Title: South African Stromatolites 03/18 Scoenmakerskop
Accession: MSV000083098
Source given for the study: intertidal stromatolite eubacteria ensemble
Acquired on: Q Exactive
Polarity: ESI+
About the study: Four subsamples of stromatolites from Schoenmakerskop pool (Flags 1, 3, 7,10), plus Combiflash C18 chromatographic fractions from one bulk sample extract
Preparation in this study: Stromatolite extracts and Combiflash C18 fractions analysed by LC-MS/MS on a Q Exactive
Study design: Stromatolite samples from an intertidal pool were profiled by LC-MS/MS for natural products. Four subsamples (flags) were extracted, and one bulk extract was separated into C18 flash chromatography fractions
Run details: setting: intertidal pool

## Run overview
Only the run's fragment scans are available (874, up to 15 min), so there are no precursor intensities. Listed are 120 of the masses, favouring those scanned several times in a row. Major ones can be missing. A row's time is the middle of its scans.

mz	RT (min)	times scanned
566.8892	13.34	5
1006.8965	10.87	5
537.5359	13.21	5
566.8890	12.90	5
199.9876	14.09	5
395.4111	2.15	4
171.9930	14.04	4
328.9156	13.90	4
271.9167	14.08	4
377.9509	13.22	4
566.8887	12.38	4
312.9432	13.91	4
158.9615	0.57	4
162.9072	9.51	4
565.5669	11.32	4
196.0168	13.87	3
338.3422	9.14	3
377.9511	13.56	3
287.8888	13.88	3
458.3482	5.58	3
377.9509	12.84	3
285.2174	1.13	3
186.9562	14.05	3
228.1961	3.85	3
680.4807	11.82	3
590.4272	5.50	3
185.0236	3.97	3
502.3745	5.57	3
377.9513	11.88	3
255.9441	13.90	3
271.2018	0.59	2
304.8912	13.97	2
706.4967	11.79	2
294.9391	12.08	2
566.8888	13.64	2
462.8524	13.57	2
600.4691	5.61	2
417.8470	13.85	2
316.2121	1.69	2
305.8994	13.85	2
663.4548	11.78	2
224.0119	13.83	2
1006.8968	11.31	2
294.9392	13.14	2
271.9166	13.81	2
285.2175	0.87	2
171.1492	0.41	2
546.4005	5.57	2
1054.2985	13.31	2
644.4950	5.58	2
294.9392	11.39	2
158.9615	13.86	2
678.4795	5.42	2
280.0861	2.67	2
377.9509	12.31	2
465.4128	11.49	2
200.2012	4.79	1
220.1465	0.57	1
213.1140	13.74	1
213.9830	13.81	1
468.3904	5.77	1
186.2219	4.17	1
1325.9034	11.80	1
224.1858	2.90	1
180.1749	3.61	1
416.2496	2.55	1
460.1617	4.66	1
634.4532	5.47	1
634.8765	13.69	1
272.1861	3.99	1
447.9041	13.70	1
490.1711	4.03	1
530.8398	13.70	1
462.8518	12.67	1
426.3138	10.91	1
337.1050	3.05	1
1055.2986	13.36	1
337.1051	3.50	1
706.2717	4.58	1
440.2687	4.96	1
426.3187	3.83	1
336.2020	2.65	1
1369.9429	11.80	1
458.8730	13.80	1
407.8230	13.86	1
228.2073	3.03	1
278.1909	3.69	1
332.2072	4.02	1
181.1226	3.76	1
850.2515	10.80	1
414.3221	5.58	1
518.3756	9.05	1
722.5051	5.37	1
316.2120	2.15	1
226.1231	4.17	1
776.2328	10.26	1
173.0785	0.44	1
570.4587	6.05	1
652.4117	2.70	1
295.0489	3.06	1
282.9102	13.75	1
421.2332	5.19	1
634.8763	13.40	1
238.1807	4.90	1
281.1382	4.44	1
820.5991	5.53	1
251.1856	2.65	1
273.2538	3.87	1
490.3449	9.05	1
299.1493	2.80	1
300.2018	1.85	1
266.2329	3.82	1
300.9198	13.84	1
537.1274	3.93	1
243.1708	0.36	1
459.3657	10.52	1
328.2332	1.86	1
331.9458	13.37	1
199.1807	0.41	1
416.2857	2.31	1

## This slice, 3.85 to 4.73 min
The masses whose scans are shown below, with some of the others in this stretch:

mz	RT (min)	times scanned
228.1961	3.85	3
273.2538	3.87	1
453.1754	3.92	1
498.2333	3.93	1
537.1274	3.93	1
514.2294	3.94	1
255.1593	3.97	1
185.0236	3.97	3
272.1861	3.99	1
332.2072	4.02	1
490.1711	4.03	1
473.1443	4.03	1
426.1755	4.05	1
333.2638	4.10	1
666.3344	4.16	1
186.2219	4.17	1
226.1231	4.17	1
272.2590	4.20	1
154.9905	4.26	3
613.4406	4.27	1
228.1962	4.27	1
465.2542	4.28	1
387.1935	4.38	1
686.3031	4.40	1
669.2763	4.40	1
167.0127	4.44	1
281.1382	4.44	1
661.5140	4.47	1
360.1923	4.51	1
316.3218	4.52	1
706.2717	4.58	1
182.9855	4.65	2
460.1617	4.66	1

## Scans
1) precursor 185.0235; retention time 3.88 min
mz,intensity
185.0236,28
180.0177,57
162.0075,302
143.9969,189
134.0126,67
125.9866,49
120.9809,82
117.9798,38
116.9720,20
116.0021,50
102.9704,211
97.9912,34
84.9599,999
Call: Likely calcium adduct ion: CaC5H9N2O3+. Estimated probability 0.93.

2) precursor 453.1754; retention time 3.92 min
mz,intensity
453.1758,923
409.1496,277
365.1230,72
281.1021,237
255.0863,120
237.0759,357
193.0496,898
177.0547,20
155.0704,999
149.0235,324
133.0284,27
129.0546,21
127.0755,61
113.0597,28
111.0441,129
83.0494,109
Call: [M+H]+ of C22H28O10; a weak lead is O=C1CCCCC(=O)OCCOCCOC(=O)c2cccc(c2)C(=O)OCCOCCO1 or something close to it. Estimated probability 0.51. Class: Carboxylic acids and derivatives.
Annotated peaks:
- 83.0494 C5H7O+
- 111.0441 C6H7O2+
- 127.0755 C7H11O2+
- 149.0235 C8H5O3+
- 155.0704 C8H11O3+
- 193.0496 C10H9O4+
- 237.0759 C12H13O5+
- 255.0863 C12H15O6+
- 281.1021 C14H17O6+
- 365.1230 C18H21O8+
- 409.1496 C20H25O9+
- 453.1758 C22H29O10+ (precursor)

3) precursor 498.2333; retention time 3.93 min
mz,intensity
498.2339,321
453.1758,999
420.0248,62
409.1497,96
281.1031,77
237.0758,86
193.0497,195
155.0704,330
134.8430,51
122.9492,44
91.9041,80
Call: Losses from the precursor: C2H7N to 453.1758. Ranked ion formulas (unconfirmed): C24H36NO10+ 0.59. If C24H36NO10+: peaks explained: 453.1758 C22H29O10+, 409.1497 C20H25O9+, 281.1031 C14H17O6+, 237.0758 C12H13O5+, 193.0497 C10H9O4+, 155.0704 C8H11O3+. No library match.

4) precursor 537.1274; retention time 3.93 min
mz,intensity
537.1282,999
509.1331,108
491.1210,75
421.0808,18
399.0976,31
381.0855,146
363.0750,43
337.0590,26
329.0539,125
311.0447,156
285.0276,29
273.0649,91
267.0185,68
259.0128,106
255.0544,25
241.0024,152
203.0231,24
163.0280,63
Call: Losses from the precursor: CO to 509.1331, CH2O2 to 491.1210. Ranked ion formulas (unconfirmed): C21H29O14S+ 0.54. If right, neutral C21H28O14S, [M+H]+. If C21H29O14S+: fragment formulas: 509.1331 C20H29O13S+, 491.1210 C20H27O12S+, 421.0808 C16H21O11S+, 399.0976 C14H23O11S+, 381.0855 C14H21O10S+, 363.0750 C14H19O9S+, 337.0590 C12H17O9S+, 329.0539 C10H17O10S+, 285.0276 C8H13O9S+, 273.0649 C8H17O8S+, 259.0128 C6H11O9S+, 255.0544 C8H15O7S+, 241.0024 C6H9O8S+, 203.0231 C4H11O7S+. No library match.

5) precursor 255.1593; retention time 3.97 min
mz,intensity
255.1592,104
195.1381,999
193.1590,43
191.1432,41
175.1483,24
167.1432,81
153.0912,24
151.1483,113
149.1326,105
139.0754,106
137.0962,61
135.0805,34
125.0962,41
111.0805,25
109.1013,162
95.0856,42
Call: Composition C14H23O4+; not identified further. Estimated probability 0.99.
Annotated peaks:
- 95.0856 C7H11+
- 109.1013 C8H13+
- 125.0962 C8H13O+
- 137.0962 C9H13O+
- 139.0754 C8H11O2+
- 149.1326 C11H17+
- 151.1483 C11H19+
- 167.1432 C11H19O+
- 191.1432 C13H19O+
- 193.1590 C13H21O+
- 195.1381 C12H19O2+
- 255.1592 C14H23O4+ (precursor)

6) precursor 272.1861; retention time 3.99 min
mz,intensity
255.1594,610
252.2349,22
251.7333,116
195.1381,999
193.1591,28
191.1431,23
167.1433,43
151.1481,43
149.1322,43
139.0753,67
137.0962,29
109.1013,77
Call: Composition C14H26NO4+; not identified further. Estimated probability 1.00.
Annotated peaks:
- 109.1013 C8H13+
- 139.0753 C8H11O2+
- 149.1322 C11H17+
- 151.1481 C11H19+
- 167.1433 C11H19O+
- 195.1381 C12H19O2+
- 255.1594 C14H23O4+

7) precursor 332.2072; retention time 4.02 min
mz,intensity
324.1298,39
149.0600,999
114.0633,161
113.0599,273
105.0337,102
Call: Best ion formula, uncertain: C16H30NO6+. Another ion of the same compound would help confirm this. Estimated probability 0.80.
Annotated peaks:
- 105.0337 C7H5O+
- 113.0599 C6H9O2+
- 149.0600 C9H9O2+

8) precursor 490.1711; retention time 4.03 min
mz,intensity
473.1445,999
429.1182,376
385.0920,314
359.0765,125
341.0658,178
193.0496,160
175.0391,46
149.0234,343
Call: C24H28NO10+; most likely C24H24O10 as [M+NH4]+. No structure assigned. Estimated probability 0.98. Class: Carboxylic acids and derivatives.
Ranked candidates for C24H24O10 [M+NH4]+:
- 0.22 O=C1OCCOCCOC(=O)c2ccc(cc2)C(=O)OCCOCCOC(=O)c2ccc1cc2
- 0.13 O=C1OCCOCCOC(=O)c2cccc(c2)C(=O)OCCOCCOC(=O)c2cccc1c2
- 0.05 O=C1OCCOCCOC(=O)c2ccccc2C(=O)OCCOCCOC(=O)c2ccccc21
- 0.60 something else
Annotated peaks:
- 149.0234 C8H5O3+
- 175.0391 C10H7O3+
- 193.0496 C10H9O4+
- 341.0658 C18H13O7+
- 359.0765 C18H15O8+
- 385.0920 C20H17O8+
- 429.1182 C22H21O9+
- 473.1445 C24H25O10+

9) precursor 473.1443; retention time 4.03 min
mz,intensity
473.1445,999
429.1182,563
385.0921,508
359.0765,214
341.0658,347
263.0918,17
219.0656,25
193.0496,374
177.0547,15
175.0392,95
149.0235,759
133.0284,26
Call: Appears at about the same time as scan 8, and together they fit one molecule, C24H24O10, as [M+NH4]+ there and [M+H]+ here. That would make the ion C24H25O10+.
Ranked candidates for C24H24O10 [M+H]+:
- 0.49 O=C1OCCOCCOC(=O)c2ccc(cc2)C(=O)OCCOCCOC(=O)c2ccc1cc2
- 0.10 O=C1OCCOCCOC(=O)c2cccc(c2)C(=O)OCCOCCOC(=O)c2cccc1c2
- 0.05 O=C1OCCOCCOC(=O)c2ccccc2C(=O)OCCOCCOC(=O)c2ccccc21
- 0.36 something else
Annotated peaks:
- 149.0235 C8H5O3+
- 175.0392 C10H7O3+
- 193.0496 C10H9O4+
- 341.0658 C18H13O7+
- 359.0765 C18H15O8+
- 385.0921 C20H17O8+
- 429.1182 C22H21O9+
- 473.1445 C24H25O10+ (precursor)

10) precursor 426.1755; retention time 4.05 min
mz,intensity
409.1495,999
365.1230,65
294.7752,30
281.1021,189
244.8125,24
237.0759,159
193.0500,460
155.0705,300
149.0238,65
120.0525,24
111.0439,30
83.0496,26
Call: C20H28NO9+; most likely C20H24O9 as [M+NH4]+. No structure assigned. Estimated probability 0.94. Class: Carboxylic acids and derivatives.
Ranked candidates for C20H24O9 [M+NH4]+:
- 0.10 O=C1CCCCC(=O)OCCOC(=O)c2cccc(c2)C(=O)OCCOCCO1
- 0.05 O=C1CCCCC(=O)OCCOC(=O)c2ccccc2C(=O)OCCOCCO1
- 0.85 something else
Annotated peaks:
- 149.0238 C8H5O3+
- 155.0705 C8H11O3+
- 193.0500 C10H9O4+
- 237.0759 C12H13O5+
- 281.1021 C14H17O6+
- 365.1230 C18H21O8+
- 409.1495 C20H25O9+

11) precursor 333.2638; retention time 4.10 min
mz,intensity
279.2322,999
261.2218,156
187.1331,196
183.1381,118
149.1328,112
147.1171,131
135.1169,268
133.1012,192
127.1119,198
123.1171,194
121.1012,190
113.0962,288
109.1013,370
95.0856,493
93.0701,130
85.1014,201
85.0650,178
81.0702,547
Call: C18H37O5+; most likely C18H36O5 as [M+H]+. No structure assigned. Estimated probability 1.00. Class: Fatty Acyls.
Ranked candidates for C18H36O5 [M+H]+:
- 0.09 9,11,12-trihydroxyoctadecanoic acid, CCCCCCC(O)C(O)CC(O)CCCCCCCC(=O)O
- 0.06 10,11,12-trihydroxyoctadecanoic acid, CCCCCCC(O)C(O)C(O)CCCCCCCCC(=O)O
- 0.05 9,10,12-trihydroxyoctadecanoic acid, CCCCCCC(O)CC(O)C(O)CCCCCCCC(=O)O
- 0.80 something else
Annotated peaks:
- 81.0702 C6H9+
- 85.0650 C5H9O+
- 85.1014 C6H13+
- 93.0701 C7H9+
- 95.0856 C7H11+
- 109.1013 C8H13+
- 113.0962 C7H13O+
- 121.1012 C9H13+
- 123.1171 C9H15+
- 127.1119 C8H15O+
- 133.1012 C10H13+
- 135.1169 C10H15+
- 147.1171 C11H15+
- 149.1328 C11H17+
- 183.1381 C11H19O2+
- 187.1331 C10H19O3+
- 261.2218 C18H29O+
- 279.2322 C18H31O2+

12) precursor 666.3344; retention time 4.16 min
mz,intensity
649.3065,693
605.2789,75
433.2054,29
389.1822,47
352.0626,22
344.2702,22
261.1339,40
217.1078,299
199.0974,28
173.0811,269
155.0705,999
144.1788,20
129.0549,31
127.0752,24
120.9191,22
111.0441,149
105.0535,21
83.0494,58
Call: C30H52NO15+; most likely C30H48O15 as [M+NH4]+. No structure assigned. Estimated probability 0.94. Class: Carboxylic acids and derivatives.
Ranked candidates for C30H48O15 [M+NH4]+:
- 0.21 O=C1CCCCC(=O)OCCOCCOC(=O)CCCCC(=O)OCCOCCOC(=O)CCCCC(=O)OCCOCCO1 (in silico)
- 0.79 something else
Annotated peaks:
- 83.0494 C5H7O+
- 111.0441 C6H7O2+
- 155.0705 C8H11O3+
- 173.0811 C8H13O4+
- 217.1078 C10H17O5+
- 261.1339 C12H21O6+
- 389.1822 C18H29O9+
- 605.2789 C28H45O14+
- 649.3065 C30H49O15+

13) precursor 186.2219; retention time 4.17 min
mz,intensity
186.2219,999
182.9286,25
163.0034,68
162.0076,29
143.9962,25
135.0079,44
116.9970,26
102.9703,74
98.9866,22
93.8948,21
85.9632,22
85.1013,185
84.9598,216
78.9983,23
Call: Composition C12H28N+; not identified further.

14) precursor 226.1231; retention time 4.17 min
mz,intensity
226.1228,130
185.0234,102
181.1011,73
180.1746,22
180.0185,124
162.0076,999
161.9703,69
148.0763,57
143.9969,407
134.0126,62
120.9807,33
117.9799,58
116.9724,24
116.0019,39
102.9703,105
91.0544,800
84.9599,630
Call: Best ion formula, uncertain: C15H16NO+. Some main peaks are unassigned, so the spectrum may be mixed.

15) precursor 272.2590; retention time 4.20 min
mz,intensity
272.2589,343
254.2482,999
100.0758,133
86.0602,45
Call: C16H34NO2+; most likely C16H33NO2 as [M+H]+. No structure assigned. Estimated probability 0.81.
Ranked candidates for C16H33NO2 [M+H]+:
- 0.11 CCCCCCCCCCCCN1CCOC(O)C1 (in silico)
- 0.89 something else
Annotated peaks:
- 86.0602 C4H8NO+
- 100.0758 C5H10NO+
- 254.2482 C16H32NO+
- 272.2589 C16H34NO2+ (precursor)

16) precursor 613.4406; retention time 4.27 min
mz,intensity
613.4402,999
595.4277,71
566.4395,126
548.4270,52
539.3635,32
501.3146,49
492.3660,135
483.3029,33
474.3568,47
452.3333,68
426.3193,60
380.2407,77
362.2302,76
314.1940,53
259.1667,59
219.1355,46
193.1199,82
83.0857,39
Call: No formula scored well. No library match.

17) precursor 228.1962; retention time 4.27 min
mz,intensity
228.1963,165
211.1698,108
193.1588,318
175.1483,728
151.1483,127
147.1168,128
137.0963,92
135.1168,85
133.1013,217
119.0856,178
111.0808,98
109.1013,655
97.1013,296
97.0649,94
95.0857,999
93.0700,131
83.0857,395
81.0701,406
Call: Composition C13H26NO2+; not identified further. Estimated probability 1.00. Class: Fatty Acyls.
Annotated peaks:
- 81.0701 C6H9+
- 83.0857 C6H11+
- 93.0700 C7H9+
- 95.0857 C7H11+
- 97.0649 C6H9O+
- 97.1013 C7H13+
- 109.1013 C8H13+
- 111.0808 C7H11O+
- 119.0856 C9H11+
- 133.1013 C10H13+
- 135.1168 C10H15+
- 147.1168 C11H15+
- 151.1483 C11H19+
- 175.1483 C13H19+
- 193.1588 C13H21O+
- 211.1698 C13H23O2+
- 228.1963 C13H26NO2+ (precursor)

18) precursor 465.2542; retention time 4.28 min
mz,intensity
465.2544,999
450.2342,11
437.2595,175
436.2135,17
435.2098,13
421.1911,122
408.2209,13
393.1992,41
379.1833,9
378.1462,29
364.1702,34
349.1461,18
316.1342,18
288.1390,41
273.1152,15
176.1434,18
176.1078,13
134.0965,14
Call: Losses from the precursor: CO to 437.2595. Ranked ion formulas (unconfirmed): C31H33N2O2+ 0.35; C23H37N4O4S+ 0.09. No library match.

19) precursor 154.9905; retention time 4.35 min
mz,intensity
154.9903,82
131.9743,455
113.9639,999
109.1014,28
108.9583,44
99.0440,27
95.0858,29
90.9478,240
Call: Likely iron adduct ion: FeC4H7N2O+. Estimated probability 0.92.

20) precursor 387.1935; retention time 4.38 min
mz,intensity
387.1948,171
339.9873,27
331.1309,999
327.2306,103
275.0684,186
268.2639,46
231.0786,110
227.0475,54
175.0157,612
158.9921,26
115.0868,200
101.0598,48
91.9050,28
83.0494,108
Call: Best ion formula, uncertain: C21H27N2O5+. This scan alone may not settle the call. Estimated probability 0.70.
Annotated peaks:
- 83.0494 C5H7O+
- 101.0598 C5H9O2+
- 115.0868 C5H11N2O+
- 331.1309 C17H19N2O5+
- 387.1948 C21H27N2O5+ (precursor)

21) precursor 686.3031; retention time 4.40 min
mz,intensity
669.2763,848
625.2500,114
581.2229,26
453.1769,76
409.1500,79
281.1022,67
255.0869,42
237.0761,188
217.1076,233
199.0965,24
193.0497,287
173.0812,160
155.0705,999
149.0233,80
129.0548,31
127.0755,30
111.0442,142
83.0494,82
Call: C32H48NO15+; most likely C32H44O15 as [M+NH4]+. No structure assigned. Estimated probability 0.88. Class: Carboxylic acids and derivatives.
Ranked candidates for C32H44O15 [M+NH4]+:
- 0.06 O=C1CCCCC(=O)OCCOCCOC(=O)c2ccc(cc2)C(=O)OCCOCCOC(=O)CCCCC(=O)OCCOCCO1 (in silico)
- 0.05 O=C1CCCCC(=O)OCCOCCOC(=O)c2ccccc2C(=O)OCCOCCOC(=O)CCCCC(=O)OCCOCCO1 (in silico)
- 0.04 O=C1CCCCC(=O)OCCOCCOC(=O)c2cccc(c2)C(=O)OCCOCCOC(=O)CCCCC(=O)OCCOCCO1 (in silico)
- 0.85 something else
Annotated peaks:
- 83.0494 C5H7O+
- 111.0442 C6H7O2+
- 149.0233 C8H5O3+
- 155.0705 C8H11O3+
- 173.0812 C8H13O4+
- 193.0497 C10H9O4+
- 217.1076 C10H17O5+
- 237.0761 C12H13O5+
- 255.0869 C12H15O6+
- 281.1022 C14H17O6+
- 409.1500 C20H25O9+
- 453.1769 C22H29O10+
- 625.2500 C30H41O14+
- 669.2763 C32H45O15+

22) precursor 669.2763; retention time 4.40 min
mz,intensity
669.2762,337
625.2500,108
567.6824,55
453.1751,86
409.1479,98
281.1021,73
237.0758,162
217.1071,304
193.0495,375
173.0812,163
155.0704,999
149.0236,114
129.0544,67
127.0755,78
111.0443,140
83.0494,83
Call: Appears at about the same time as scan 21, and together they fit one molecule, C32H44O15, as [M+NH4]+ there and [M+H]+ here. That would make the ion C32H45O15+.
Annotated peaks:
- 83.0494 C5H7O+
- 111.0443 C6H7O2+
- 127.0755 C7H11O2+
- 129.0544 C6H9O3+
- 149.0236 C8H5O3+
- 155.0704 C8H11O3+
- 173.0812 C8H13O4+
- 193.0495 C10H9O4+
- 217.1071 C10H17O5+
- 237.0758 C12H13O5+
- 281.1021 C14H17O6+
- 409.1479 C20H25O9+
- 453.1751 C22H29O10+
- 625.2500 C30H41O14+
- 669.2762 C32H45O15+ (precursor)

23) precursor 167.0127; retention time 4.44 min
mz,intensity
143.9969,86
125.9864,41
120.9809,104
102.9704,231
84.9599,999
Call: Likely inorganic or metal-containing ion. Estimated probability 0.80.

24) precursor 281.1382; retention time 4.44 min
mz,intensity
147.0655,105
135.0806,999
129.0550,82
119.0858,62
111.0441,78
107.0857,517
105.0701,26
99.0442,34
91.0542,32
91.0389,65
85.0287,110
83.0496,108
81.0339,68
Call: Composition C15H21O5+; not identified further. Estimated probability 0.99.
Ranked candidates for C15H22O6 [M+H-H2O]+:
- 0.09 Cc1ccc(C2OC(CO)C(O)C(C(O)CO)O2)cc1C
- 0.05 Cc1ccc(C2OCC(O)C(C(O)C(O)CO)O2)c(C)c1
- 0.86 something else
Annotated peaks:
- 81.0339 C5H5O+
- 83.0496 C5H7O+
- 85.0287 C4H5O2+
- 91.0389 C3H7O3+
- 107.0857 C8H11+
- 111.0441 C6H7O2+
- 119.0858 C9H11+
- 129.0550 C6H9O3+
- 135.0806 C9H11O+
- 147.0655 C6H11O4+

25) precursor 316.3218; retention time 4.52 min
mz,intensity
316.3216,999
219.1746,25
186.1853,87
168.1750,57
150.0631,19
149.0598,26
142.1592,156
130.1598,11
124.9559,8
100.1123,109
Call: C19H42NO2+; most likely C19H41NO2 as [M+H]+. No structure assigned. Estimated probability 0.97.
Ranked candidates for C19H41NO2 [M+H]+:
- 0.41 1-(dibutylamino)-3-octoxypropan-2-ol, CCCCCCCCOCC(O)CN(CCCC)CCCC
- 0.59 something else
Annotated peaks:
- 100.1123 C6H14N+
- 130.1598 C8H20N+
- 142.1592 C9H20N+
- 168.1750 C11H22N+
- 186.1853 C11H24NO+
- 316.3216 C19H42NO2+ (precursor)

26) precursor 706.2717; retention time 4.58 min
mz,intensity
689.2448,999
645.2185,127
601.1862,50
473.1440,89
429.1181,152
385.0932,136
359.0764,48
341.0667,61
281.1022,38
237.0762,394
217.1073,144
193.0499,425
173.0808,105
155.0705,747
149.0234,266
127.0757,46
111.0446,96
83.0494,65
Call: C34H44NO15+; most likely C34H40O15 as [M+NH4]+. No structure assigned. Estimated probability 0.82. Class: Carboxylic acids and derivatives.
Annotated peaks:
- 83.0494 C5H7O+
- 111.0446 C6H7O2+
- 127.0757 C7H11O2+
- 149.0234 C8H5O3+
- 155.0705 C8H11O3+
- 173.0808 C8H13O4+
- 193.0499 C10H9O4+
- 217.1073 C10H17O5+
- 237.0762 C12H13O5+
- 341.0667 C18H13O7+
- 359.0764 C18H15O8+
- 385.0932 C20H17O8+
- 429.1181 C22H21O9+
- 473.1440 C24H25O10+
- 645.2185 C32H37O14+
- 689.2448 C34H41O15+

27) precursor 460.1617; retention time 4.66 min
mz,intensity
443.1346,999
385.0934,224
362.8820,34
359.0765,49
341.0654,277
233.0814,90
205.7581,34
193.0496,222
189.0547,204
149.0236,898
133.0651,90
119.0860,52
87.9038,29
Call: Losses from the precursor: NH3 to 443.1346. Ranked ion formulas (unconfirmed): C23H26NO9+ 0.79. If right, neutral C23H22O9, [M+NH4]+. If C23H26NO9+: fragment formulas: 443.1346 C23H23O9+, 385.0934 C20H17O8+, 359.0765 C18H15O8+, 341.0654 C18H13O7+, 233.0814 C13H13O4+, 193.0496 C10H9O4+, 189.0547 C11H9O3+, 149.0236 C8H5O3+, 133.0651 C9H9O+, 119.0860 C9H11+. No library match.

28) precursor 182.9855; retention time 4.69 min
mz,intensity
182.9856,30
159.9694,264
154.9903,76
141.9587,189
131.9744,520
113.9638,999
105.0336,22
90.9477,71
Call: Likely inorganic or metal-containing ion. Estimated probability 0.80.

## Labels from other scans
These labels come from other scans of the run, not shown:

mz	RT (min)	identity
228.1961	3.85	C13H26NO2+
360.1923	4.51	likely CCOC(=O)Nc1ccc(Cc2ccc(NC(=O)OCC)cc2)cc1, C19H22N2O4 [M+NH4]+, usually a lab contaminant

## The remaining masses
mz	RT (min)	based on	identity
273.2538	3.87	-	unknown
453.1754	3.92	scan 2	tentatively O=C1CCCCC(=O)OCCOCCOC(=O)c2cccc(c2)C(=O)OCCOCCO1 or an isomer, C22H28O10 [M+H]+, usually a lab contaminant
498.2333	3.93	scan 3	unknown
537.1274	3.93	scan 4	unknown
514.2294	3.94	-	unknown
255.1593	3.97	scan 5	C14H23O4+
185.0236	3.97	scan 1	probably a calcium adduct ion
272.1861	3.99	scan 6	C14H26NO4+
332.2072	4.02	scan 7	tentatively C16H30NO6+
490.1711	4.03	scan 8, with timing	probably [M+NH4]+ of the molecule that gives 473.1443 (C24H24O10)
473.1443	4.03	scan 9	probably C24H24O10 [M+H]+
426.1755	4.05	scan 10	probably C20H24O9 [M+NH4]+
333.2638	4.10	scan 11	probably C18H36O5 [M+H]+
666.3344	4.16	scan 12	probably C30H48O15 [M+NH4]+
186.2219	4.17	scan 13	probably C12H28N+
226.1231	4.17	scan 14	tentatively C15H16NO+ (the spectrum may be mixed)
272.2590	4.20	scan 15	probably C16H33NO2 [M+H]+
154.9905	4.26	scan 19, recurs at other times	probably an iron adduct ion (perhaps background, or a peak's tail)
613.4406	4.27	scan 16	unknown
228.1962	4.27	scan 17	C13H26NO2+
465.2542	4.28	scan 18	unknown
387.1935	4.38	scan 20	tentatively C21H27N2O5+
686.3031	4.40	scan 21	probably C32H44O15 [M+NH4]+
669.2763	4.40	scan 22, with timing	probably [M+H]+ of the molecule that gives 686.3031 (C32H44O15)
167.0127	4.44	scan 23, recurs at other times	probably an inorganic or metal-containing ion (perhaps background, or a peak's tail)
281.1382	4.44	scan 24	C15H21O5+
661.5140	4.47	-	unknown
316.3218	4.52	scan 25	probably C19H41NO2 [M+H]+
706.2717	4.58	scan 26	probably C34H40O15 [M+NH4]+
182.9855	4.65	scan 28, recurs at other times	probably an inorganic or metal-containing ion (perhaps background, or a peak's tail)
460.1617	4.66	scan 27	unknown

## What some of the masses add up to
- At 4.03 min, 2 masses probably come from one molecule, C24H24O10: 473.1443 [M+H]+ and 490.1711 [M+NH4]+.
- At 4.40 min, 2 masses probably come from one molecule, C32H44O15: 686.3031 [M+NH4]+ and 669.2763 [M+H]+.